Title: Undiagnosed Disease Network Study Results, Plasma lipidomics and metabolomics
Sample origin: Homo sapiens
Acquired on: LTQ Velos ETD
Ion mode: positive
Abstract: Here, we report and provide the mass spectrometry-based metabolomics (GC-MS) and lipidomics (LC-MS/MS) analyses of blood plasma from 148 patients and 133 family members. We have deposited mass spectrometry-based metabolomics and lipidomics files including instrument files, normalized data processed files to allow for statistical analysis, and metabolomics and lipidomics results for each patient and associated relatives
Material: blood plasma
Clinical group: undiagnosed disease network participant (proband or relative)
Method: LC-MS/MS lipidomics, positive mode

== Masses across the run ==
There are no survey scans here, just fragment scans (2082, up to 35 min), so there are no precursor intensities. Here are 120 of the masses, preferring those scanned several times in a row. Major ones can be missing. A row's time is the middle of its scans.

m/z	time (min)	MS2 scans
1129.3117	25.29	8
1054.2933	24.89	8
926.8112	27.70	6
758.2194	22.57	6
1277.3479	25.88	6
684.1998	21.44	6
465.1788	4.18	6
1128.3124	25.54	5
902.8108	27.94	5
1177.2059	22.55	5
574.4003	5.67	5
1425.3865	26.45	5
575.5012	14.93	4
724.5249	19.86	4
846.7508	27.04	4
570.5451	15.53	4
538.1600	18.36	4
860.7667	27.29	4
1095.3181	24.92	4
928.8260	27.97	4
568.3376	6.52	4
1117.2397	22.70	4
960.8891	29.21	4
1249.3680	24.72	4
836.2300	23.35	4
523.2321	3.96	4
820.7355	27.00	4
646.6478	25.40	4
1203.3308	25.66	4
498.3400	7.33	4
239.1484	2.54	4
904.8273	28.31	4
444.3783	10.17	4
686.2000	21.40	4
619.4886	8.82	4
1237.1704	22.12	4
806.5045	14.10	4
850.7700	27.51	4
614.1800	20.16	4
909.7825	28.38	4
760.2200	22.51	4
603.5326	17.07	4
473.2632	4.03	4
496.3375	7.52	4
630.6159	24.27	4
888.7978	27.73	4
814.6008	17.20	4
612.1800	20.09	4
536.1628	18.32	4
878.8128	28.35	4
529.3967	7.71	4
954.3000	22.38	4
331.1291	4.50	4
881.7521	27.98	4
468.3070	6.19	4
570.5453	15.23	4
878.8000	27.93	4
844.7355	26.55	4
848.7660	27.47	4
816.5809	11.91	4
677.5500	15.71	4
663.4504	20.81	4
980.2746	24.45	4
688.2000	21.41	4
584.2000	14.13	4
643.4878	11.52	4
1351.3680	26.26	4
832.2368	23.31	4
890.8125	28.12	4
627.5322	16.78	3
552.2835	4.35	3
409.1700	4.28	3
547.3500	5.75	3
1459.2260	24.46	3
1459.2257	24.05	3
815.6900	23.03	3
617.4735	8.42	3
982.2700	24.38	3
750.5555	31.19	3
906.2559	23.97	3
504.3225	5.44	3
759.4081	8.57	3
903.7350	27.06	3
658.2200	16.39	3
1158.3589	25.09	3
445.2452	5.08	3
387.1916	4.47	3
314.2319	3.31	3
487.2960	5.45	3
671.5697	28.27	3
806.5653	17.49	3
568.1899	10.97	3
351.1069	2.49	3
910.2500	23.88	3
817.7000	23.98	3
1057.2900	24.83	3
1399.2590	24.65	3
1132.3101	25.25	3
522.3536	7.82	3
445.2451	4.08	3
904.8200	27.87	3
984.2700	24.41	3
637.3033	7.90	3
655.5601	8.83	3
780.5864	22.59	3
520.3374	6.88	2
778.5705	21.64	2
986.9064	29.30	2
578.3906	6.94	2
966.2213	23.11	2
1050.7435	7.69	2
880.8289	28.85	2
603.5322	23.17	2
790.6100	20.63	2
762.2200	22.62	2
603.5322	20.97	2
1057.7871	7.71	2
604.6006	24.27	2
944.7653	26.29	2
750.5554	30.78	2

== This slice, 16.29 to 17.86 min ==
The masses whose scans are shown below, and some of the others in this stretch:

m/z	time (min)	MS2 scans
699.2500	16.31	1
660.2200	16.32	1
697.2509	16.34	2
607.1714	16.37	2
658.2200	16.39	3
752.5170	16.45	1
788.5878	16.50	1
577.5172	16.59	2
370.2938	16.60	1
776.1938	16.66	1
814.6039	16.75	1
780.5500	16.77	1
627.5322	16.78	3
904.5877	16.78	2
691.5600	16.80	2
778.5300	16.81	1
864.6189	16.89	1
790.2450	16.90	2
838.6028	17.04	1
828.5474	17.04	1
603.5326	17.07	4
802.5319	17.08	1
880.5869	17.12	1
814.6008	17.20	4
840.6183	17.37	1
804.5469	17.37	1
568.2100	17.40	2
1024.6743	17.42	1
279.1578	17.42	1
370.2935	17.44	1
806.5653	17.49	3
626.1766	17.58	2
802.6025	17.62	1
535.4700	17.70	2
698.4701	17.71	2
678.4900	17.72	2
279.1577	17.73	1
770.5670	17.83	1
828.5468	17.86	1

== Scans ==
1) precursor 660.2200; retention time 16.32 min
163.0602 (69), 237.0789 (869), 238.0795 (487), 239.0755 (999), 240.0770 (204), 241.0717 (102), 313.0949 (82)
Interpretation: Unknown.

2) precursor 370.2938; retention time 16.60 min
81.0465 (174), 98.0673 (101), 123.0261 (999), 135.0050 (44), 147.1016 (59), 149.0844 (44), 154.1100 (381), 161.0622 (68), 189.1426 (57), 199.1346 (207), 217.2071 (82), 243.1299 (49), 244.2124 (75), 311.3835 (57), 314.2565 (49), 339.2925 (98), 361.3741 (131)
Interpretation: Tentative composition C21H40NO4+. A better scan would help confirm this. Much of the strong signal is not assigned to this ion.

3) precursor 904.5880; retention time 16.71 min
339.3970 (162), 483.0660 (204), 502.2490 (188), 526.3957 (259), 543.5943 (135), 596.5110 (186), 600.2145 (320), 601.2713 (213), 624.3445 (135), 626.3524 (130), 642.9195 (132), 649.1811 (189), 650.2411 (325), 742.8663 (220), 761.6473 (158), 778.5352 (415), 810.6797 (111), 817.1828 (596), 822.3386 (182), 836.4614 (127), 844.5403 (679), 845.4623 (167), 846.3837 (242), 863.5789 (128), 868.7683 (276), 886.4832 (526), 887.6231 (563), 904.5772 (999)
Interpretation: Tentative composition C47H87NO13P+.

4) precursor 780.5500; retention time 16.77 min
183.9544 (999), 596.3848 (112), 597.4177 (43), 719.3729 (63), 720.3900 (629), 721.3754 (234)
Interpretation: Tentative composition C44H79NO8P+. Confidence 0.84. Likely class: Glycerophospholipids. A better scan would help confirm this.
Peak assignments: 596.3848 C33H57O7P+•

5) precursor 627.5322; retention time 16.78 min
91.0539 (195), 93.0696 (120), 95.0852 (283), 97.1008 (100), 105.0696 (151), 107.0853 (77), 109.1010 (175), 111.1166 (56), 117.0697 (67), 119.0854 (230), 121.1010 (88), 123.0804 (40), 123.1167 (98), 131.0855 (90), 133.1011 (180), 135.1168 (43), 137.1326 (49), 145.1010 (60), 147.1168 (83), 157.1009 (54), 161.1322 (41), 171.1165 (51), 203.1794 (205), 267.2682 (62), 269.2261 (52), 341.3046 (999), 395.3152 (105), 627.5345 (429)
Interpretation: Tentative composition C41H71O4+.
Peak assignments: 91.0539 C7H7+; 93.0696 C7H9+; 95.0852 C7H11+; 97.1008 C7H13+; 105.0696 C8H9+; 107.0853 C8H11+; 109.1010 C8H13+; 111.1166 C8H15+; 117.0697 C9H9+; 119.0854 C9H11+; 121.1010 C9H13+; 123.0804 C8H11O+; 123.1167 C9H15+; 131.0855 C10H11+; 133.1011 C10H13+; 135.1168 C10H15+; 137.1326 C10H17+; 145.1010 C11H13+; 147.1168 C11H15+; 157.1009 C12H13+; 161.1322 C12H17+; 171.1165 C13H15+; 203.1794 C15H23+; 267.2682 C18H35O+; 269.2261 C20H29+; 341.3046 C21H41O3+; 395.3152 C24H43O4+; 627.5345 C41H71O4+ precursor

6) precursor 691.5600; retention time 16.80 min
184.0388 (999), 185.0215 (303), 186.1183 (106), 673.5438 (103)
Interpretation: Reads as inorganic or metal-containing ion. A better scan would help confirm this. Confidence 0.78.

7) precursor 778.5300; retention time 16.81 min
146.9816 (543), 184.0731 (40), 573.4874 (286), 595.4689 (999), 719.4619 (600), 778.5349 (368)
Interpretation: Tentative composition C42H78NNaO8P+. Confidence 0.51. Likely class: Glycerophospholipids.
Peak assignments: 146.9816 C2H5NaO4P+; 573.4874 C37H65O4+; 719.4619 C39H69NaO8P+ (loss of C3H9N); 778.5349 C42H78NNaO8P+ precursor

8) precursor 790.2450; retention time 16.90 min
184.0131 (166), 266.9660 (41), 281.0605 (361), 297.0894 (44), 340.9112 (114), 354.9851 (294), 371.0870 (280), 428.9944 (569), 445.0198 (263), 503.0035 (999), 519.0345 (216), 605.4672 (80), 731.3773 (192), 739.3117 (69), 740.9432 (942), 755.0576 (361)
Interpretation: Reads as siloxane background ion. A better scan would help confirm this. Confidence 0.93.

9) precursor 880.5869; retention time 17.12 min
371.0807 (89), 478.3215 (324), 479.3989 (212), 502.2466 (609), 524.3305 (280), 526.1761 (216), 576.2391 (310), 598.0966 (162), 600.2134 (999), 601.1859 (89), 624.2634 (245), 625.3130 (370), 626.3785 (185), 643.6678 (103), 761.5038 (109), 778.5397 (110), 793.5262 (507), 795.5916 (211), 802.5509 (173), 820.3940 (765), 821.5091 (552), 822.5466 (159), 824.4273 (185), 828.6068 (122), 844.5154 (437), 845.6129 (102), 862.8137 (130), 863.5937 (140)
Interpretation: Tentative composition C45H87NO13P+. A better scan would help confirm this.

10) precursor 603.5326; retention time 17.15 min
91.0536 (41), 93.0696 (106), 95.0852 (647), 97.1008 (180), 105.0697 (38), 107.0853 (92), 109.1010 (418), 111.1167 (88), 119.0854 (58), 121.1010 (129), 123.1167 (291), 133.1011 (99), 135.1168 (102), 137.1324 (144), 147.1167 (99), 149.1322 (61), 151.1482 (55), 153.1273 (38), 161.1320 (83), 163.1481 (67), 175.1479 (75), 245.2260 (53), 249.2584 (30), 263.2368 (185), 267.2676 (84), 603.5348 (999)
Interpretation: Ion C39H71O4+, likely [M+H-H2O]+ of C39H72O5; structure open. Confidence 0.92.
Peak assignments: 91.0536 C7H7+; 93.0696 C7H9+; 95.0852 C7H11+; 97.1008 C7H13+; 105.0697 C8H9+; 107.0853 C8H11+; 109.1010 C8H13+; 111.1167 C8H15+; 119.0854 C9H11+; 121.1010 C9H13+; 123.1167 C9H15+; 133.1011 C10H13+; 135.1168 C10H15+; 137.1324 C10H17+; 147.1167 C11H15+; 149.1322 C11H17+; 151.1482 C11H19+; 153.1273 C10H17O+; 161.1320 C12H17+; 163.1481 C12H19+; 175.1479 C13H19+; 245.2260 C18H29+; 249.2584 C18H33+; 263.2368 C18H31O+; 267.2676 C18H35O+; 603.5348 C39H71O4+ precursor

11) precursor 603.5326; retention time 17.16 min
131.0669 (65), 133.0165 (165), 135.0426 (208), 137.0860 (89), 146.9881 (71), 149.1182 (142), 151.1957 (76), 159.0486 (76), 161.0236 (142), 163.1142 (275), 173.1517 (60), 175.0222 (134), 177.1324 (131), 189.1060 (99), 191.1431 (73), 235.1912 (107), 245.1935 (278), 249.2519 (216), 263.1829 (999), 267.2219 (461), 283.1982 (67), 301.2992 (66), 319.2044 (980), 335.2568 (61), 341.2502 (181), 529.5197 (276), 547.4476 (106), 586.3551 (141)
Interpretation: Tentative composition C39H71O4+. A better scan would help confirm this.

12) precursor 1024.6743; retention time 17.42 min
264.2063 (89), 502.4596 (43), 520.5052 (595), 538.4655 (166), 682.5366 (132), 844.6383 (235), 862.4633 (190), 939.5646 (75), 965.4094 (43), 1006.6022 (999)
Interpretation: Tentative composition C52H98NO18+. Much of the strong signal is not assigned to this ion.

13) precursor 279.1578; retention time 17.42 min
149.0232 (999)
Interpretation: Ion C16H23O4+, likely [M+H]+ of C16H22O4; structure open. Confidence 0.77. Likely class: Benzene and substituted derivatives.
Ranked candidates for C16H22O4 [M+H]+: Dibutyl phthalate, CCCCOC(=O)c1ccccc1C(=O)OCCCC, p=0.27; Diisobutyl phthalate, CC(C)COC(=O)c1ccccc1C(=O)OCC(C)C, p=0.07; Octyl hydrogen phthalate, CCCCCCCCOC(=O)c1ccccc1C(=O)O, p=0.07; other, p=0.59
Peak assignments: 149.0232 C8H5O3+

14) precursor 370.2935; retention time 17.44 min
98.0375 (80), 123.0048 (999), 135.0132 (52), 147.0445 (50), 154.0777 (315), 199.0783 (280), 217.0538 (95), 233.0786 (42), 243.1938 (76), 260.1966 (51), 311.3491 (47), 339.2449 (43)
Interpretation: Tentative composition C21H40NO4+.

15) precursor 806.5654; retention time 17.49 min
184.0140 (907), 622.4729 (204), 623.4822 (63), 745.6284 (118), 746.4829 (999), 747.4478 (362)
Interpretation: Tentative composition C46H81NO8P+. A better scan would help confirm this.

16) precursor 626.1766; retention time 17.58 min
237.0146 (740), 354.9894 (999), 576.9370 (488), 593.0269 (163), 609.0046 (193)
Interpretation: Reads as siloxane background ion. A better scan would help confirm this. Confidence 0.93.

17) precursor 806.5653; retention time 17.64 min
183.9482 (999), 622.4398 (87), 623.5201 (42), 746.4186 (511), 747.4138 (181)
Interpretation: Tentative composition C46H81NO8P+. A better scan would help confirm this. Much of the strong signal is not assigned to this ion.

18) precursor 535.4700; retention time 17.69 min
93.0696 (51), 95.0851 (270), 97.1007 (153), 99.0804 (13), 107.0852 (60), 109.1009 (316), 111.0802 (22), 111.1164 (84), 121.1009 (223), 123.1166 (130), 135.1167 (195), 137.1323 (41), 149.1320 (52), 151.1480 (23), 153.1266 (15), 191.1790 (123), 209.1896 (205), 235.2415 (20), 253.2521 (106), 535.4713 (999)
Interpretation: Composition C34H63O4+; not identified further. Confidence 0.95. Likely class: Glycerolipids.
Peak assignments: 93.0696 C7H9+; 95.0851 C7H11+; 97.1007 C7H13+; 99.0804 C6H11O+; 107.0852 C8H11+; 109.1009 C8H13+; 111.0802 C7H11O+; 111.1164 C8H15+; 121.1009 C9H13+; 123.1166 C9H15+; 135.1167 C10H15+; 137.1323 C10H17+; 149.1320 C11H17+; 151.1480 C11H19+; 153.1266 C10H17O+; 191.1790 C14H23+; 209.1896 C14H25O+; 235.2415 C17H31+; 253.2521 C17H33O+; 535.4713 C34H63O4+ precursor

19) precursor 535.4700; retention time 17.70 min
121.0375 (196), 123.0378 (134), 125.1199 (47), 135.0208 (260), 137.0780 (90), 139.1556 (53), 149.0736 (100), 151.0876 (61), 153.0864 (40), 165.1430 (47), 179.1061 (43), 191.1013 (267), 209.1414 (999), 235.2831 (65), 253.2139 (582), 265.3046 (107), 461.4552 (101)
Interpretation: Composition C34H63O4+; not identified further. A better scan would help confirm this.

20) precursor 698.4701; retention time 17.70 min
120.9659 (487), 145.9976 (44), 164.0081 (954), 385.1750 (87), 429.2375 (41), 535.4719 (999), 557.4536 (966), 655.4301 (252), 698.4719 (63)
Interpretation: Ion C36H70NNaO8P+, likely [M+Na]+ of C36H70NO8P; structure open. Confidence 0.99. Likely class: Glycerophospholipids.
Peak assignments: 145.9976 C2H6NNaO3P+; 164.0081 C2H8NNaO4P+; 385.1750 C17H31NaO6P+; 535.4719 C34H63O4+; 557.4536 C34H62NaO4+; 655.4301 C34H65NaO8P+ (loss of C2H5N); 698.4719 C36H70NNaO8P+ precursor

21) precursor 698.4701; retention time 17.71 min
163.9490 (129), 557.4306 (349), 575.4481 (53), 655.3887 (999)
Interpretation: Composition C36H70NNaO8P+; not identified further. A better scan would help confirm this. Much of the strong signal is not assigned to this ion.

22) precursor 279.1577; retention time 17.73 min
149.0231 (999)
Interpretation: Ion C16H23O4+, likely [M+H]+ of C16H22O4; structure open. Confidence 0.79.
Ranked candidates for C16H22O4 [M+H]+: Diisobutyl phthalate, CC(C)COC(=O)c1ccccc1C(=O)OCC(C)C, p=0.24; Dibutyl phthalate, CCCCOC(=O)c1ccccc1C(=O)OCCCC, p=0.06; Octyl hydrogen phthalate, CCCCCCCCOC(=O)c1ccccc1C(=O)O, p=0.05; other, p=0.65
Peak assignments: 149.0231 C8H5O3+

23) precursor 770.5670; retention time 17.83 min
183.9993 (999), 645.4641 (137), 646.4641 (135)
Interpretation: Tentative composition C43H81NO8P+. A better scan would help confirm this. Confidence 0.71.
Peak assignments: 183.9993 C3H7NO6P+

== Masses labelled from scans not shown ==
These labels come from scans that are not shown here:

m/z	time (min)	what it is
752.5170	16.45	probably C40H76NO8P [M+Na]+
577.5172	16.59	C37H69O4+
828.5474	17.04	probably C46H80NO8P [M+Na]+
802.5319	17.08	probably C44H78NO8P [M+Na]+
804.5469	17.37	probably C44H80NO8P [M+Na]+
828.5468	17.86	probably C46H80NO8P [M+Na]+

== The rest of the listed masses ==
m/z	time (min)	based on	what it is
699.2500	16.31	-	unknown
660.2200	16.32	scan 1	unknown
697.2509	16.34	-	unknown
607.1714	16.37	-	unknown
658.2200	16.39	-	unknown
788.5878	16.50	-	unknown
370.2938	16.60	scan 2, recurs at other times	tentatively C21H40NO4+ (the spectrum may be mixed) (perhaps background, or a peak's tail)
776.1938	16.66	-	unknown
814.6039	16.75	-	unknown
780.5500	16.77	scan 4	tentatively C44H79NO8P+
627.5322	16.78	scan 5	tentatively C41H71O4+
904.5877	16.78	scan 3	tentatively C47H87NO13P+
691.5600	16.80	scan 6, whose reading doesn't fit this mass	unknown
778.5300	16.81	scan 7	tentatively C42H78NNaO8P+
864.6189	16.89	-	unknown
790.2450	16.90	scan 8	probably a siloxane background ion
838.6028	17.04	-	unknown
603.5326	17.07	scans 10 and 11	probably C39H72O5 [M+H-H2O]+
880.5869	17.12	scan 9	tentatively C45H87NO13P+
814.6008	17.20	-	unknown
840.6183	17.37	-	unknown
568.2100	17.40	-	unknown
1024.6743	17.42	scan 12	tentatively C52H98NO18+ (the spectrum may be mixed)
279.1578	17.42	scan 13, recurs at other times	probably C16H22O4 [M+H]+ (perhaps background, or a peak's tail)
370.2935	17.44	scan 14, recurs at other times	tentatively C21H40NO4+ (perhaps background, or a peak's tail)
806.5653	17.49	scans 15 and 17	tentatively C46H81NO8P+
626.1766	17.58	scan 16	probably a siloxane background ion
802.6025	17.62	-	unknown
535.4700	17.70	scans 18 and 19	C34H63O4+
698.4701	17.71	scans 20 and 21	probably C36H70NO8P [M+Na]+
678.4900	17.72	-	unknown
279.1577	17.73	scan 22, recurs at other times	probably C16H22O4 [M+H]+ (perhaps background, or a peak's tail)
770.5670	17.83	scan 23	tentatively C43H81NO8P+